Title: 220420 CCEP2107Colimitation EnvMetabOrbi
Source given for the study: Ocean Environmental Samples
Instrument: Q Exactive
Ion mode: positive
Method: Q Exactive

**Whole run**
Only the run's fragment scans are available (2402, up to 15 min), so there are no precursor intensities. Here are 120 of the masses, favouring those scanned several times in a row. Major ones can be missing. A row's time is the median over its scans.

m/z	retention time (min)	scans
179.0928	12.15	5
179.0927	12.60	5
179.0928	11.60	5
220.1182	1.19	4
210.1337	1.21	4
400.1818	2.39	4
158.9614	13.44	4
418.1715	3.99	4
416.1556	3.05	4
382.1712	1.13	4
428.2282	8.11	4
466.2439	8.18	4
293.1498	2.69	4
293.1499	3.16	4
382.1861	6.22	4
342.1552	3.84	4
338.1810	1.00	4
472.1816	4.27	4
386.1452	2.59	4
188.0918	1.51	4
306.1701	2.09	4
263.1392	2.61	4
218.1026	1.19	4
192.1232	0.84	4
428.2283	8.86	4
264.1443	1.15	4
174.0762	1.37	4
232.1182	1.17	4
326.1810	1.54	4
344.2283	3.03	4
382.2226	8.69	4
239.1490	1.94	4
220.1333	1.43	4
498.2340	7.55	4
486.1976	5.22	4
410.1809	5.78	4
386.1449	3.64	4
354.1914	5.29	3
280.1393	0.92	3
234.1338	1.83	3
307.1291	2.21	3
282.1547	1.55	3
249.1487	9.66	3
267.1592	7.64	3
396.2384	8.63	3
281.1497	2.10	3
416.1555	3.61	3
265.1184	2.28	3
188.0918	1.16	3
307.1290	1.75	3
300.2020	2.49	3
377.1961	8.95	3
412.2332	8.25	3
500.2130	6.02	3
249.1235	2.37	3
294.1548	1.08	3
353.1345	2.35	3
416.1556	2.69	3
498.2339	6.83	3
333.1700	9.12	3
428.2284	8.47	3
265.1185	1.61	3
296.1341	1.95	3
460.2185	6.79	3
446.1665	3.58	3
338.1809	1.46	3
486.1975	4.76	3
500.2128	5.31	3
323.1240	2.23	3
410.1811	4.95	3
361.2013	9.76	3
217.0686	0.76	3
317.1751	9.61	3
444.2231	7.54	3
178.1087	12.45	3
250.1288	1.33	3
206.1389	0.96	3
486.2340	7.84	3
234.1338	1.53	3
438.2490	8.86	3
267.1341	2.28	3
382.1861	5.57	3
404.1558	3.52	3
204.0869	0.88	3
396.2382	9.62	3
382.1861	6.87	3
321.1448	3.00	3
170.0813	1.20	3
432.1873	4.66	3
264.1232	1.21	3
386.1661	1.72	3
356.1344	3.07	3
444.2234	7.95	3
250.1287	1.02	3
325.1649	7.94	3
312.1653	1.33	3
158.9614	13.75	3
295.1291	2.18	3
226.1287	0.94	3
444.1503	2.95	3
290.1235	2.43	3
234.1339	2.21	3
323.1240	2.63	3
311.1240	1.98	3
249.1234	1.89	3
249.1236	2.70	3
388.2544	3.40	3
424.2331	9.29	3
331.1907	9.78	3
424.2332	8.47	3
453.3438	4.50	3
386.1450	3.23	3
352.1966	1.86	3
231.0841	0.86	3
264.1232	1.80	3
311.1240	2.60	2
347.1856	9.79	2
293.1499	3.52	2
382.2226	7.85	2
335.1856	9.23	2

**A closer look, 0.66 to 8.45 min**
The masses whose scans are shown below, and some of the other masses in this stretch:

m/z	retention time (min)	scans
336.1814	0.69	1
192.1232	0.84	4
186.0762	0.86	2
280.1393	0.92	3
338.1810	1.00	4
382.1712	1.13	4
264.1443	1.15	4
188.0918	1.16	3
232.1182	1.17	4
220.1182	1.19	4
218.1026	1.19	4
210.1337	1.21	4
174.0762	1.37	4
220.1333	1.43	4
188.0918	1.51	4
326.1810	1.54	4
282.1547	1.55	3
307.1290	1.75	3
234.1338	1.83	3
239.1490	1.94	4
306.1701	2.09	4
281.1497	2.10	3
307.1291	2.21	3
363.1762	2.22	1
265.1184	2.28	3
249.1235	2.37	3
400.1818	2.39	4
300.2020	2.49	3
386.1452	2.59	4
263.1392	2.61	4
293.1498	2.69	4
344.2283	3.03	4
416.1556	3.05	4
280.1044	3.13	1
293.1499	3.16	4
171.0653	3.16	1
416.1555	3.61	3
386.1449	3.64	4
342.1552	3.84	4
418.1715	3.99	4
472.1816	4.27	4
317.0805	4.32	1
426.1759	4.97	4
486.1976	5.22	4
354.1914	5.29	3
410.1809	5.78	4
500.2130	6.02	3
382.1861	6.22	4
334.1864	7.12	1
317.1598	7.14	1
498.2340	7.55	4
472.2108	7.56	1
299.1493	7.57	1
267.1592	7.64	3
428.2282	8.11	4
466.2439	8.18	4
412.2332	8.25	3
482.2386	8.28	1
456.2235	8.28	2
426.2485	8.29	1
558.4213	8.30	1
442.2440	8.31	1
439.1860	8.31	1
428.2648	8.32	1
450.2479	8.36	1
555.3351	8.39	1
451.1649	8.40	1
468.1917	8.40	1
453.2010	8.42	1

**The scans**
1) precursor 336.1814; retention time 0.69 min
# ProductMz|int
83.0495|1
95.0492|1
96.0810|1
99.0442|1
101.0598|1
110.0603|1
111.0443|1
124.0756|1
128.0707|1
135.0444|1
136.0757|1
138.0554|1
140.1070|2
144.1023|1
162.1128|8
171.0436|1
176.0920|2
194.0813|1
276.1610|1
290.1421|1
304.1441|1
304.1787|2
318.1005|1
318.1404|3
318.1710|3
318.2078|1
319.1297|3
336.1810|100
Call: Ion formula probably C18H26NO5+. A better scan would help confirm this. (p = 0.76).
Peak formulas, by exact mass:
- m/z 336.1810 C18H26NO5+ (precursor)
- m/z 318.1710 C18H24NO4+ (loss of H2O)
- m/z 194.0813 C10H12NO3+
- m/z 176.0920 C7H14NO4+
- m/z 171.0436 C11H7O2+
- m/z 162.1128 C7H16NO3+
- m/z 144.1023 C7H14NO2+
- m/z 140.1070 C8H14NO+
- m/z 138.0554 C7H8NO2+
- m/z 136.0757 C8H10NO+
- m/z 135.0444 C8H7O2+
- m/z 128.0707 C6H10NO2+
- m/z 124.0756 C7H10NO+
- m/z 111.0443 C6H7O2+
- m/z 110.0603 C6H8NO+
- m/z 101.0598 C5H9O2+
- m/z 99.0442 C5H7O2+
- m/z 96.0810 C6H10N+
- m/z 95.0492 C6H7O+
- m/z 83.0495 C5H7O+

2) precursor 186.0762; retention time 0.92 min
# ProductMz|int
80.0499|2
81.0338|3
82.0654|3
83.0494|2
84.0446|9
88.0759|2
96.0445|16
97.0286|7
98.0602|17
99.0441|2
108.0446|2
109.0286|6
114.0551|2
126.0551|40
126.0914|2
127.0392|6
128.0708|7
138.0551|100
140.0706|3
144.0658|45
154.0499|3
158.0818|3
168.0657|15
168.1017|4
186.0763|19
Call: Ion formula C8H12NO4+; adduct and structure open. (p = 1.00). Likely class: Organooxygen compounds. Possibly formed in the source.
Peak formulas, by exact mass:
- m/z 186.0763 C8H12NO4+ (precursor)
- m/z 168.0657 C8H10NO3+ (loss of H2O)
- m/z 144.0658 C6H10NO3+ (loss of C2H2O)
- m/z 138.0551 C7H8NO2+ (loss of CH4O2)
- m/z 128.0708 C6H10NO2+ (loss of C2H2O2)
- m/z 127.0392 C6H7O3+ (loss of C2H5NO)
- m/z 126.0551 C6H8NO2+ (loss of C2H4O2)
- m/z 109.0286 C6H5O2+ (loss of C2H7NO2)
- m/z 98.0602 C5H8NO+ (loss of C3H4O3)
- m/z 97.0286 C5H5O2+ (loss of C3H7NO2)
- m/z 96.0445 C5H6NO+ (loss of C3H6O3)
- m/z 84.0446 C4H6NO+

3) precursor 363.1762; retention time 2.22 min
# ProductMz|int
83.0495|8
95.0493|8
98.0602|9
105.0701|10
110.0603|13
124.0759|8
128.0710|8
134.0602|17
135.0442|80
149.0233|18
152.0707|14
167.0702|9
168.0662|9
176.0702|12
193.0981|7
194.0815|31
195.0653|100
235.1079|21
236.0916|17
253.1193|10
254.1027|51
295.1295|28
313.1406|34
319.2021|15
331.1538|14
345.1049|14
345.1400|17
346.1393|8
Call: Ion C15H27N2O8+, likely [M+H]+ of C15H26N2O8; structure open. (p = 0.94). Likely class: Organooxygen compounds.
Possible structures for C15H26N2O8 [M+H]+ (probability):
- COC(=O)C1(OC)CC(O)C(NC(C)=O)C(C(NC(C)=O)C(C)O)O1 (in silico), p=0.14
- other, p=0.86
Peak formulas, by exact mass:
- m/z 313.1406 C14H21N2O6+
- m/z 295.1295 C14H19N2O5+
- m/z 254.1027 C12H16NO5+
- m/z 253.1193 C12H17N2O4+
- m/z 236.0916 C12H14NO4+
- m/z 235.1079 C12H15N2O3+
- m/z 195.0653 C10H11O4+
- m/z 194.0815 C10H12NO3+
- m/z 193.0981 C10H13N2O2+
- m/z 176.0702 C10H10NO2+
- m/z 168.0662 C8H10NO3+
- m/z 167.0702 C9H11O3+
- m/z 152.0707 C8H10NO2+
- m/z 149.0233 C8H5O3+
- m/z 135.0442 C8H7O2+
- m/z 134.0602 C8H8NO+
- m/z 128.0710 C6H10NO2+
- m/z 124.0759 C7H10NO+
- m/z 110.0603 C6H8NO+
- m/z 105.0701 C8H9+
- m/z 98.0602 C5H8NO+
- m/z 95.0493 C6H7O+
- m/z 83.0495 C5H7O+

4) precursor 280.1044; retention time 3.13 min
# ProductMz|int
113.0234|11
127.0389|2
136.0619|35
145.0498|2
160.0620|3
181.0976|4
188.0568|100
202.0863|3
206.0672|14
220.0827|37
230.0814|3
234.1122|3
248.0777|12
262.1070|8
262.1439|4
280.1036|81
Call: Ion C11H14N5O4+, likely [M+H]+ of C11H13N5O4; structure open. (p = 0.97). Likely class: Carboxylic acids and derivatives.
Possible structures for C11H13N5O4 [M+H]+ (probability):
- COC(=O)CC(Nc1ncnc2nc[nH]c12)C(=O)OC (in silico), p=0.17
- other, p=0.83
Peak formulas, by exact mass:
- m/z 280.1036 C11H14N5O4+ (precursor)
- m/z 248.0777 C10H10N5O3+ (loss of CH4O)
- m/z 220.0827 C9H10N5O2+ (loss of C2H4O2)
- m/z 206.0672 C8H8N5O2+ (loss of C3H6O2)
- m/z 188.0568 C8H6N5O+ (loss of C3H8O3)
- m/z 136.0619 C5H6N5+
- m/z 113.0234 C5H5O3+

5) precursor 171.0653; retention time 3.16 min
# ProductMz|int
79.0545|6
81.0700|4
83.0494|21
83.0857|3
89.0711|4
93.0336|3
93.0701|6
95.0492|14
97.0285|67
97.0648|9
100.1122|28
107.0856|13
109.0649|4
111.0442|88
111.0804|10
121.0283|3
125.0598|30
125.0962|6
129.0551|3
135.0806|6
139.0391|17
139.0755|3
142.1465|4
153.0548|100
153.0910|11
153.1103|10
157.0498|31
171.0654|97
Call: Ion formula C8H11O4+; adduct and structure open. (p = 1.00).
Peak formulas, by exact mass:
- m/z 171.0654 C8H11O4+ (precursor)
- m/z 157.0498 C7H9O4+ (loss of CH2)
- m/z 153.0548 C8H9O3+ (loss of H2O)
- m/z 139.0391 C7H7O3+ (loss of CH4O)
- m/z 125.0598 C7H9O2+ (loss of CH2O2)
- m/z 111.0442 C6H7O2+ (loss of C2H4O2)
- m/z 109.0649 C7H9O+ (loss of CH2O3)
- m/z 97.0648 C6H9O+ (loss of C2H2O3)
- m/z 97.0285 C5H5O2+ (loss of C3H6O2)
- m/z 95.0492 C6H7O+ (loss of C2H4O3)
- m/z 93.0701 C7H9+ (loss of CH2O4)
- m/z 83.0494 C5H7O+ (loss of C3H4O3)
- m/z 81.0700 C6H9+ (loss of C2H2O4)
- m/z 79.0545 C6H7+ (loss of C2H4O4)

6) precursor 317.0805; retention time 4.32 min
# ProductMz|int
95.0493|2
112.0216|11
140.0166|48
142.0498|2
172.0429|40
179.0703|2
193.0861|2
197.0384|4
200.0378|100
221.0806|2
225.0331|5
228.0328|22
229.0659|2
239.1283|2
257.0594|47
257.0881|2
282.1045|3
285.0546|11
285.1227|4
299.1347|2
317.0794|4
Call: Ion C12H17N2O6S+, likely [M+H]+ of C12H16N2O6S; structure open. (p = 0.97). Likely class: Carboxylic acids and derivatives.
Possible structures for C12H16N2O6S [M+H]+ (probability):
- COC(=O)CNC(=O)C1CSC2(C(=O)OC)CCC(=O)N12 (in silico), p=0.11
- other, p=0.89
Peak formulas, by exact mass:
- m/z 317.0794 C12H17N2O6S+ (precursor)
- m/z 285.0546 C11H13N2O5S+ (loss of CH4O)
- m/z 257.0594 C10H13N2O4S+ (loss of C2H4O2)
- m/z 228.0328 C9H10NO4S+ (loss of C3H7NO2)
- m/z 225.0331 C9H9N2O3S+ (loss of C3H8O3)
- m/z 200.0378 C8H10NO3S+
- m/z 172.0429 C7H10NO2S+
- m/z 140.0166 C6H6NOS+
- m/z 112.0216 C5H6NS+

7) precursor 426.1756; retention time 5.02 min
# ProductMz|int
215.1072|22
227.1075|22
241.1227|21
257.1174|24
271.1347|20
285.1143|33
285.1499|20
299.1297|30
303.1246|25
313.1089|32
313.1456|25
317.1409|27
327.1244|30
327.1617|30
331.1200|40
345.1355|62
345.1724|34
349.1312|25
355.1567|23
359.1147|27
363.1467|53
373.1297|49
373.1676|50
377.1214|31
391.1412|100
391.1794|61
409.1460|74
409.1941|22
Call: Ion formula probably C20H28NO9+. Another ion of the same compound would help confirm this.

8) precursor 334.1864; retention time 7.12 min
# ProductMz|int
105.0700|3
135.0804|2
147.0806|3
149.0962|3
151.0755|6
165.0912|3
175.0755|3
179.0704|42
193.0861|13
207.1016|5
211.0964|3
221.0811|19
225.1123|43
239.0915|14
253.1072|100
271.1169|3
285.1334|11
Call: Ion C15H28NO7+, likely [M+NH4]+ of C15H24O7; structure open. (p = 0.97).
Peak formulas, by exact mass:
- m/z 285.1334 C14H21O6+
- m/z 253.1072 C13H17O5+
- m/z 239.0915 C12H15O5+
- m/z 225.1123 C12H17O4+
- m/z 221.0811 C12H13O4+
- m/z 207.1016 C12H15O3+
- m/z 179.0704 C10H11O3+
- m/z 151.0755 C9H11O2+

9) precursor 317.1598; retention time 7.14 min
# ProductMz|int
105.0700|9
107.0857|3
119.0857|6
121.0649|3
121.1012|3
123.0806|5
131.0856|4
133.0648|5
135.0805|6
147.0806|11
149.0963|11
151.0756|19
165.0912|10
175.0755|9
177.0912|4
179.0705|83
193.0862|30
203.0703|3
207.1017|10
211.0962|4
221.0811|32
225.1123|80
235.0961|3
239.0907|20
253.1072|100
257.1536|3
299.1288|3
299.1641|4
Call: Comes out with scan 8, and the two masses fit one molecule, C15H24O7, as [M+NH4]+ there and [M+H]+ here. The ion is then C15H25O7+.
Peak formulas, by exact mass:
- m/z 253.1072 C13H17O5+
- m/z 239.0907 C12H15O5+
- m/z 225.1123 C12H17O4+ (loss of C3H8O3)
- m/z 221.0811 C12H13O4+
- m/z 211.0962 C11H15O4+
- m/z 207.1017 C12H15O3+
- m/z 165.0912 C10H13O2+
- m/z 151.0756 C9H11O2+
- m/z 149.0963 C10H13O+
- m/z 147.0806 C10H11O+
- m/z 135.0805 C9H11O+
- m/z 133.0648 C9H9O+
- m/z 123.0806 C8H11O+
- m/z 119.0857 C9H11+
- m/z 105.0700 C8H9+

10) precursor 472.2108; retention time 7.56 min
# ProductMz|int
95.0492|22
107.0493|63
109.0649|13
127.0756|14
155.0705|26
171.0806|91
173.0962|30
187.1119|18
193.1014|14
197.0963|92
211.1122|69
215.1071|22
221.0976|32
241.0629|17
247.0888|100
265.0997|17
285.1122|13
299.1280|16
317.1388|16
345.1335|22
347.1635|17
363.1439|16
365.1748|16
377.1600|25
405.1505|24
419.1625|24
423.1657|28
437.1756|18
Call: Ion formula C23H35ClNO7+; adduct and structure open. (p = 0.91).
Peak formulas, by exact mass:
- m/z 419.1625 C23H28ClO5+ (loss of 2 H2O + NH3)
- m/z 377.1600 C17H28ClNO6+•
- m/z 365.1748 C20H28ClNO3+•
- m/z 363.1439 C16H26ClNO6+•
- m/z 345.1335 C16H24ClNO5+•
- m/z 317.1388 C15H24ClNO4+•
- m/z 299.1280 C15H22ClNO3+•
- m/z 285.1122 C14H20ClNO3+•
- m/z 265.0997 C15H18ClO2+
- m/z 247.0888 C15H16ClO+
- m/z 241.0629 C12H14ClO3+
- m/z 221.0976 C13H16ClN+•
- m/z 215.1071 C14H15O2+
- m/z 211.1122 C15H15O+
- m/z 197.0963 C14H13O+
- m/z 193.1014 C15H13+
- m/z 187.1119 C13H15O+
- m/z 173.0962 C12H13O+
- m/z 171.0806 C12H11O+
- m/z 155.0705 C8H11O3+
- m/z 127.0756 C7H11O2+
- m/z 109.0649 C7H9O+
- m/z 107.0493 C7H7O+
- m/z 95.0492 C6H7O+

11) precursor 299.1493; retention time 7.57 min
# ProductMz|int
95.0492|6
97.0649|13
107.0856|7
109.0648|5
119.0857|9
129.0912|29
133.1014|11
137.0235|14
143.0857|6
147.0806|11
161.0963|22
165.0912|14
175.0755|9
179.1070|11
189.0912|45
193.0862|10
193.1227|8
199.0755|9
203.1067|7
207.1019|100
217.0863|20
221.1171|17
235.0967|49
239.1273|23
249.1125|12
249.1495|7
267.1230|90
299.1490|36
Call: Ion C15H23O6+, likely [M+H]+ of C15H22O6; structure open. (p = 0.90).
Peak formulas, by exact mass:
- m/z 299.1490 C15H23O6+ (precursor)
- m/z 267.1230 C14H19O5+ (loss of CH4O)
- m/z 249.1125 C14H17O4+
- m/z 239.1273 C13H19O4+ (loss of C2H4O2)
- m/z 235.0967 C13H15O4+
- m/z 221.1171 C13H17O3+ (loss of C2H6O3)
- m/z 217.0863 C13H13O3+
- m/z 207.1019 C12H15O3+ (loss of C3H8O3)
- m/z 203.1067 C13H15O2+
- m/z 199.0755 C13H11O2+
- m/z 193.1227 C12H17O2+
- m/z 193.0862 C11H13O3+
- m/z 189.0912 C12H13O2+
- m/z 179.1070 C11H15O2+
- m/z 165.0912 C10H13O2+
- m/z 161.0963 C11H13O+
- m/z 147.0806 C10H11O+
- m/z 143.0857 C11H11+
- m/z 137.0235 C7H5O3+
- m/z 133.1014 C10H13+
- m/z 129.0912 C7H13O2+
- m/z 119.0857 C9H11+
- m/z 109.0648 C7H9O+
- m/z 107.0856 C8H11+
- m/z 97.0649 C6H9O+
- m/z 95.0492 C6H7O+

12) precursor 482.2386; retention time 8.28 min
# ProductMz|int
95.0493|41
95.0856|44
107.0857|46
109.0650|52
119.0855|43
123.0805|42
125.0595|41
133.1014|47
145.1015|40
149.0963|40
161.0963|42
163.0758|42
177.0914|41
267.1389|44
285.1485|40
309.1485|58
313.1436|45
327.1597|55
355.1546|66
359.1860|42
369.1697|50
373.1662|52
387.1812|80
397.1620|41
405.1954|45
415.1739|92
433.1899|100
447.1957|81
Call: Ion C24H36NO9+, likely [M+NH4]+ of C24H32O9; structure open. A better scan would help confirm this. (p = 0.93).
Peak formulas, by exact mass:
- m/z 387.1812 C22H27O6+
- m/z 369.1697 C22H25O5+
- m/z 359.1860 C21H27O5+
- m/z 355.1546 C21H23O5+
- m/z 285.1485 C18H21O3+
- m/z 177.0914 C11H13O2+
- m/z 163.0758 C10H11O2+
- m/z 161.0963 C11H13O+
- m/z 149.0963 C10H13O+
- m/z 145.1015 C11H13+
- m/z 133.1014 C10H13+
- m/z 125.0595 C7H9O2+
- m/z 123.0805 C8H11O+
- m/z 119.0855 C9H11+
- m/z 109.0650 C7H9O+
- m/z 107.0857 C8H11+
- m/z 95.0856 C7H11+
- m/z 95.0493 C6H7O+

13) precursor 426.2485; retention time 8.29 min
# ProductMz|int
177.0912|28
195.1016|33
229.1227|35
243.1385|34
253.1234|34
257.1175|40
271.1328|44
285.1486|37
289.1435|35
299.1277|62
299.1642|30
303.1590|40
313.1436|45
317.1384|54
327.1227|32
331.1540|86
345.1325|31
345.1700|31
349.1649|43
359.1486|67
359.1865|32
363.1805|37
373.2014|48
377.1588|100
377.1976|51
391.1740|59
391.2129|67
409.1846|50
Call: Ion C22H36NO7+, likely [M+NH4]+ of C22H32O7; structure open. (p = 0.92).
Peak formulas, by exact mass:
- m/z 391.2129 C22H31O6+ (loss of H2O + NH3)
- m/z 373.2014 C22H29O5+ (loss of 2 H2O + NH3)
- m/z 363.1805 C20H27O6+
- m/z 359.1865 C21H27O5+
- m/z 349.1649 C19H25O6+
- m/z 345.1700 C20H25O5+
- m/z 331.1540 C19H23O5+
- m/z 313.1436 C19H21O4+
- m/z 299.1642 C19H23O3+
- m/z 229.1227 C15H17O2+
- m/z 195.1016 C11H15O3+
- m/z 177.0912 C11H13O2+

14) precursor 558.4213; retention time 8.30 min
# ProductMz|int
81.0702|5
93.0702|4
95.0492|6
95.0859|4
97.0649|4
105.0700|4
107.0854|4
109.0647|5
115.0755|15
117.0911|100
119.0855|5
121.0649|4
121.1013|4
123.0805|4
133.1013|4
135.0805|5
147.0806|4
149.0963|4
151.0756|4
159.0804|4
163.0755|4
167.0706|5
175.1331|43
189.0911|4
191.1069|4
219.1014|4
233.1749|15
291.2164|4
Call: [M+NH4]+ of C27H56O10; best candidate, uncertain: PPG (9), CC(O)COC(C)COC(C)COC(C)COC(C)COC(C)COC(C)COC(C)COC(C)CO. (p = 0.61). Likely class: Organooxygen compounds.
Possible structures for C27H56O10 [M+NH4]+ (probability):
- PPG (9), CC(O)COC(C)COC(C)COC(C)COC(C)COC(C)COC(C)COC(C)COC(C)CO, p=0.61
- other, p=0.39
Peak formulas, by exact mass:
- m/z 233.1749 C12H25O4+
- m/z 219.1014 C13H15O3+
- m/z 175.1331 C9H19O3+
- m/z 167.0706 C9H11O3+
- m/z 163.0755 C10H11O2+
- m/z 151.0756 C9H11O2+
- m/z 135.0805 C9H11O+
- m/z 133.1013 C10H13+
- m/z 123.0805 C8H11O+
- m/z 121.1013 C9H13+
- m/z 121.0649 C8H9O+
- m/z 119.0855 C9H11+
- m/z 117.0911 C6H13O2+
- m/z 115.0755 C6H11O2+
- m/z 109.0647 C7H9O+
- m/z 107.0854 C8H11+
- m/z 105.0700 C8H9+
- m/z 97.0649 C6H9O+
- m/z 95.0492 C6H7O+
- m/z 93.0702 C7H9+
- m/z 81.0702 C6H9+

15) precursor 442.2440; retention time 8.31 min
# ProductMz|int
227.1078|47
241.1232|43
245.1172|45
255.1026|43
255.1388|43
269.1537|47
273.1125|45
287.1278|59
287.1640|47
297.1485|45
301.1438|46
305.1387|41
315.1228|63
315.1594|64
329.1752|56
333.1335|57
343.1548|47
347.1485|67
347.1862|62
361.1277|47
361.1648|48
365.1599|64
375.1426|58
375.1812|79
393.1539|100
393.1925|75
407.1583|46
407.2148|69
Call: Ion C22H36NO8+, likely [M+NH4]+ of C22H32O8; structure open. Some main peaks are unassigned, so the spectrum may be mixed.

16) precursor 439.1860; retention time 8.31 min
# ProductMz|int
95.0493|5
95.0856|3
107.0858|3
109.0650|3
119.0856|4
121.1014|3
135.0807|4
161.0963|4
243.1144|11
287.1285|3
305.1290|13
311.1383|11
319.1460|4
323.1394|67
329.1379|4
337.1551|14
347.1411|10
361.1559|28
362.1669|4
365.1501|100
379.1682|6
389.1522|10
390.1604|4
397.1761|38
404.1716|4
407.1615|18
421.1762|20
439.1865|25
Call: Ion C24H27N2O6+, likely [M+H]+ of C24H26N2O6; structure open. (p = 0.86).
Peak formulas, by exact mass:
- m/z 439.1865 C24H27N2O6+ (precursor)
- m/z 421.1762 C24H25N2O5+ (loss of H2O)
- m/z 407.1615 C23H23N2O5+ (loss of CH4O)
- m/z 397.1761 C22H25N2O5+ (loss of C2H2O)
- m/z 365.1501 C21H21N2O4+ (loss of C3H6O2)
- m/z 361.1559 C22H21N2O3+ (loss of C2H6O3)
- m/z 337.1551 C20H21N2O3+
- m/z 329.1379 C19H21O5+
- m/z 323.1394 C19H19N2O3+
- m/z 305.1290 C19H17N2O2+
- m/z 95.0493 C6H7O+

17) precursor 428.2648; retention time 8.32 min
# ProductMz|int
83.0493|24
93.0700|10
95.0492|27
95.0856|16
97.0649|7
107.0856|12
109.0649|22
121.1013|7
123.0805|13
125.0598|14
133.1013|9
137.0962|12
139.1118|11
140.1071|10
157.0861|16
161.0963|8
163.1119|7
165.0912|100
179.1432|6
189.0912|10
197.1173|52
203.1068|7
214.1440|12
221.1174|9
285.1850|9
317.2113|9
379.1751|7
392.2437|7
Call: Ion C22H38NO7+, likely [M+H]+ of C22H37NO7; structure open. (p = 0.89).
Peak formulas, by exact mass:
- m/z 392.2437 C22H34NO5+ (loss of 2 H2O)
- m/z 317.2113 C20H29O3+
- m/z 285.1850 C19H25O2+
- m/z 221.1174 C13H17O3+
- m/z 214.1440 C11H20NO3+
- m/z 203.1068 C13H15O2+
- m/z 197.1173 C11H17O3+
- m/z 189.0912 C12H13O2+
- m/z 179.1432 C12H19O+
- m/z 165.0912 C10H13O2+
- m/z 163.1119 C11H15O+
- m/z 161.0963 C11H13O+
- m/z 157.0861 C8H13O3+
- m/z 140.1071 C8H14NO+
- m/z 139.1118 C9H15O+
- m/z 137.0962 C9H13O+
- m/z 133.1013 C10H13+
- m/z 125.0598 C7H9O2+
- m/z 123.0805 C8H11O+
- m/z 121.1013 C9H13+
- m/z 109.0649 C7H9O+
- m/z 107.0856 C8H11+
- m/z 97.0649 C6H9O+
- m/z 95.0856 C7H11+
- m/z 95.0492 C6H7O+
- m/z 93.0700 C7H9+
- m/z 83.0493 C5H7O+

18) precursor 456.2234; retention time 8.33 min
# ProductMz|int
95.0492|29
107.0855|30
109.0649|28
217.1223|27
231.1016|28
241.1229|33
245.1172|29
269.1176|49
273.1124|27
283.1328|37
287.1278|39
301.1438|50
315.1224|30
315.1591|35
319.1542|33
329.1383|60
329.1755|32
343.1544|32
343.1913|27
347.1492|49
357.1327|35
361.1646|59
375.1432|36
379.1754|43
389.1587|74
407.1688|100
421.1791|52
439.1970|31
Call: Ion C22H34NO9+, likely [M+NH4]+ of C22H30O9; structure open. (p = 0.93).
Peak formulas, by exact mass:
- m/z 439.1970 C22H31O9+ (loss of NH3)
- m/z 389.1587 C21H25O7+
- m/z 379.1754 C20H27O7+ (loss of C2H7NO2)
- m/z 375.1432 C20H23O7+
- m/z 361.1646 C20H25O6+
- m/z 357.1327 C20H21O6+
- m/z 347.1492 C19H23O6+
- m/z 343.1913 C21H27O4+
- m/z 343.1544 C20H23O5+
- m/z 329.1755 C20H25O4+
- m/z 329.1383 C19H21O5+
- m/z 319.1542 C18H23O5+
- m/z 315.1591 C19H23O4+
- m/z 245.1172 C15H17O3+
- m/z 241.1229 C16H17O2+
- m/z 231.1016 C14H15O3+
- m/z 217.1223 C14H17O2+
- m/z 109.0649 C7H9O+
- m/z 107.0855 C8H11+
- m/z 95.0492 C6H7O+

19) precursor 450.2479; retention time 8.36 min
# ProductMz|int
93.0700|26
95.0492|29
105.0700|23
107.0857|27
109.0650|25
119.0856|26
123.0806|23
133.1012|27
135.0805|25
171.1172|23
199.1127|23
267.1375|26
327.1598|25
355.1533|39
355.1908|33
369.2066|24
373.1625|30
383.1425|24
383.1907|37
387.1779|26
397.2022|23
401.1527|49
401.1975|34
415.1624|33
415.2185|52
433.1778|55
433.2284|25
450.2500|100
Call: Comes out with scan 17, and together they fit one molecule, C22H37NO7, as [M+H]+ there and [M+Na]+ here. Going by this scan only: Ion formula C24H36NO7+; adduct and structure open. A better scan would help confirm this.

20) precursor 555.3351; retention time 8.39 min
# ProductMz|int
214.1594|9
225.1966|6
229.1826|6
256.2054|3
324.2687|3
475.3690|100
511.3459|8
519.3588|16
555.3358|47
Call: Losses from the precursor: HCl to 519.3588, HPO3 to 475.3690. No confident formula. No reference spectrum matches.

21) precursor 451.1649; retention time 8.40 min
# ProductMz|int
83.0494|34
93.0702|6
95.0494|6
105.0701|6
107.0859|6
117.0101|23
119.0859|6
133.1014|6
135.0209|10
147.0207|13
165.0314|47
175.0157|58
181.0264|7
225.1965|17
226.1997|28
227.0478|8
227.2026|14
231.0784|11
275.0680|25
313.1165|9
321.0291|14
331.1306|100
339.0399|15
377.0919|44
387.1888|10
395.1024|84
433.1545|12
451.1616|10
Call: Ion formula probably C19H33O8P2+. (p = 0.61).
Peak formulas, by exact mass:
- m/z 451.1616 C19H33O8P2+ (precursor)
- m/z 433.1545 C19H31O7P2+ (loss of H2O)
- m/z 395.1024 C15H25O8P2+ (loss of C4H8)
- m/z 377.0919 C15H23O7P2+ (loss of C4H10O)
- m/z 339.0399 C11H17O8P2+
- m/z 321.0291 C11H15O7P2+
- m/z 231.0784 C10H16O4P+
- m/z 227.0478 C10H12O4P+
- m/z 181.0264 C5H10O5P+
- m/z 175.0157 C6H8O4P+
- m/z 165.0314 C5H10O4P+
- m/z 147.0207 C5H8O3P+
- m/z 135.0209 C4H8O3P+
- m/z 133.1014 C10H13+
- m/z 119.0859 C9H11+
- m/z 107.0859 C8H11+
- m/z 105.0701 C8H9+
- m/z 95.0494 C6H7O+
- m/z 93.0702 C7H9+
- m/z 83.0494 C5H7O+

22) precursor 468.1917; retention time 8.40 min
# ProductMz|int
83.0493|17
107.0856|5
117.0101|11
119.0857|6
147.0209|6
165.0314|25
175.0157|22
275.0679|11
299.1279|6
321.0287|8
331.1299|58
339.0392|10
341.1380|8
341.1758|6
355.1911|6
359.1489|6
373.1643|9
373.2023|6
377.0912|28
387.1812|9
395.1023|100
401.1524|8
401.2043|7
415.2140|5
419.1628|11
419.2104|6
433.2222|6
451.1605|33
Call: Probably not a sample metabolite as such: calcium adduct ion, CaC18H37N2O7Cl+. (p = 0.51)

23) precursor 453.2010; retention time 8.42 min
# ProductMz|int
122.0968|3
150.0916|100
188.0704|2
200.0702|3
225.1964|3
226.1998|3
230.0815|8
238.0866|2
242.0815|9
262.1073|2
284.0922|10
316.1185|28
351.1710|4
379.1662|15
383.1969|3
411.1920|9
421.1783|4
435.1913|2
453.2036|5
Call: Ion C25H29N2O6+, likely [M+H]+ of C25H28N2O6; structure open. (p = 0.70).
Peak formulas, by exact mass:
- m/z 453.2036 C25H29N2O6+ (precursor)
- m/z 411.1920 C23H27N2O5+ (loss of C2H2O)
- m/z 379.1662 C22H23N2O4+ (loss of C3H6O2)
- m/z 351.1710 C21H23N2O3+
- m/z 316.1185 C17H18NO5+
- m/z 284.0922 C16H14NO4+
- m/z 242.0815 C14H12NO3+
- m/z 230.0815 C13H12NO3+
- m/z 150.0916 C9H12NO+

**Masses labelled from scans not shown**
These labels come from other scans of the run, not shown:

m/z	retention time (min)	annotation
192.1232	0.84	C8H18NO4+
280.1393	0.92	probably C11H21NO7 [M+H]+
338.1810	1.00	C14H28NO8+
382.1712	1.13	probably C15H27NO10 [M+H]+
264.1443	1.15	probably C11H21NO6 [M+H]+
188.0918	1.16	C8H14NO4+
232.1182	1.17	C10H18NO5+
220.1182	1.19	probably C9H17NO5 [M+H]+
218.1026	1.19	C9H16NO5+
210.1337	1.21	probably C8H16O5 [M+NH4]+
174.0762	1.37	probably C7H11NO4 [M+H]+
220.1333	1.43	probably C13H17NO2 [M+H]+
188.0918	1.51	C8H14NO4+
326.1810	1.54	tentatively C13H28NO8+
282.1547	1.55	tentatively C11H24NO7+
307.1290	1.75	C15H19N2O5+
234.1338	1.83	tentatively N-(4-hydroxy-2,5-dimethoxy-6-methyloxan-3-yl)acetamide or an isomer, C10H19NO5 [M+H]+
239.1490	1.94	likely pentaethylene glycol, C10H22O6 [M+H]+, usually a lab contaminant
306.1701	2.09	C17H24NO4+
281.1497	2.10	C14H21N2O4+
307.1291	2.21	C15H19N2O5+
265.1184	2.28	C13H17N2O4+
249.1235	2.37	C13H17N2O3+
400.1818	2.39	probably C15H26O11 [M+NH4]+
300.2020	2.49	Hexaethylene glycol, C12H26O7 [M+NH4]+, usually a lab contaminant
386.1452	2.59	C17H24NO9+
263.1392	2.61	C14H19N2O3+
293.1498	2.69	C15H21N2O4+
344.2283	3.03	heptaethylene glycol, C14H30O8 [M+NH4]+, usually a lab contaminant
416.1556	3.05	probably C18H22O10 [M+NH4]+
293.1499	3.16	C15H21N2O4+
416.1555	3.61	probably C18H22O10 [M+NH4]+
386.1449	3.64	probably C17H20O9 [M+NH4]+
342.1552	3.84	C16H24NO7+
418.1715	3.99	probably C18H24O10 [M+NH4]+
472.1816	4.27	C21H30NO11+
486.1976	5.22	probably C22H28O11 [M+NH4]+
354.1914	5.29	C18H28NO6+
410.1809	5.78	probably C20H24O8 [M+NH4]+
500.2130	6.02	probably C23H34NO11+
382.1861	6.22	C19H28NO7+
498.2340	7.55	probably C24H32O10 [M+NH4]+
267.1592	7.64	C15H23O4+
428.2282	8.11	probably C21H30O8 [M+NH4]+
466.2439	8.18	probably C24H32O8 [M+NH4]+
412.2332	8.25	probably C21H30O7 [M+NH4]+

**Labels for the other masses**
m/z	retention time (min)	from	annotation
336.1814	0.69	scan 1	tentatively C18H26NO5+
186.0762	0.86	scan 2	C8H12NO4+
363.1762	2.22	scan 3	probably C15H26N2O8 [M+H]+
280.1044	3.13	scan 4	probably C11H13N5O4 [M+H]+
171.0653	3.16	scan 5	C8H11O4+
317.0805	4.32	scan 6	probably C12H16N2O6S [M+H]+
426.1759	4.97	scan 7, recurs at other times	tentatively C20H28NO9+ (perhaps background, or a peak's tail)
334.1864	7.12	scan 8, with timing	probably [M+NH4]+ of the molecule that gives 317.1598 (C15H24O7)
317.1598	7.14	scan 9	probably C15H24O7 [M+H]+
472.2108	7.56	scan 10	C23H35ClNO7+
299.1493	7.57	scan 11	probably C15H22O6 [M+H]+
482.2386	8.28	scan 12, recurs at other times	probably C24H32O9 [M+NH4]+ (perhaps background, or a peak's tail)
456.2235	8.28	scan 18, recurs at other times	probably C22H30O9 [M+NH4]+ (perhaps background, or a peak's tail)
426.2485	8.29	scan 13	probably C22H32O7 [M+NH4]+
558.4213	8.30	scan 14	tentatively PPG (9), C27H56O10 [M+NH4]+, usually a lab contaminant
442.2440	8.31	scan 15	probably C22H32O8 [M+NH4]+ (the spectrum may be mixed)
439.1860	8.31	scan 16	probably C24H26N2O6 [M+H]+
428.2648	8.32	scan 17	probably C22H37NO7 [M+H]+
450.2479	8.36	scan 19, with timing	probably C24H36NO7+, though it may just be [M+Na]+ of the molecule that gives 428.2648 (C22H37NO7)
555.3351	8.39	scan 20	not assigned
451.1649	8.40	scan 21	tentatively C19H33O8P2+
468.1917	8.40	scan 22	probably a calcium adduct ion
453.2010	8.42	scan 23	probably C25H28N2O6 [M+H]+

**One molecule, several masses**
- At 7.14 min, 2 masses probably come from one molecule, C15H24O7: 317.1598 [M+H]+ and 334.1864 [M+NH4]+.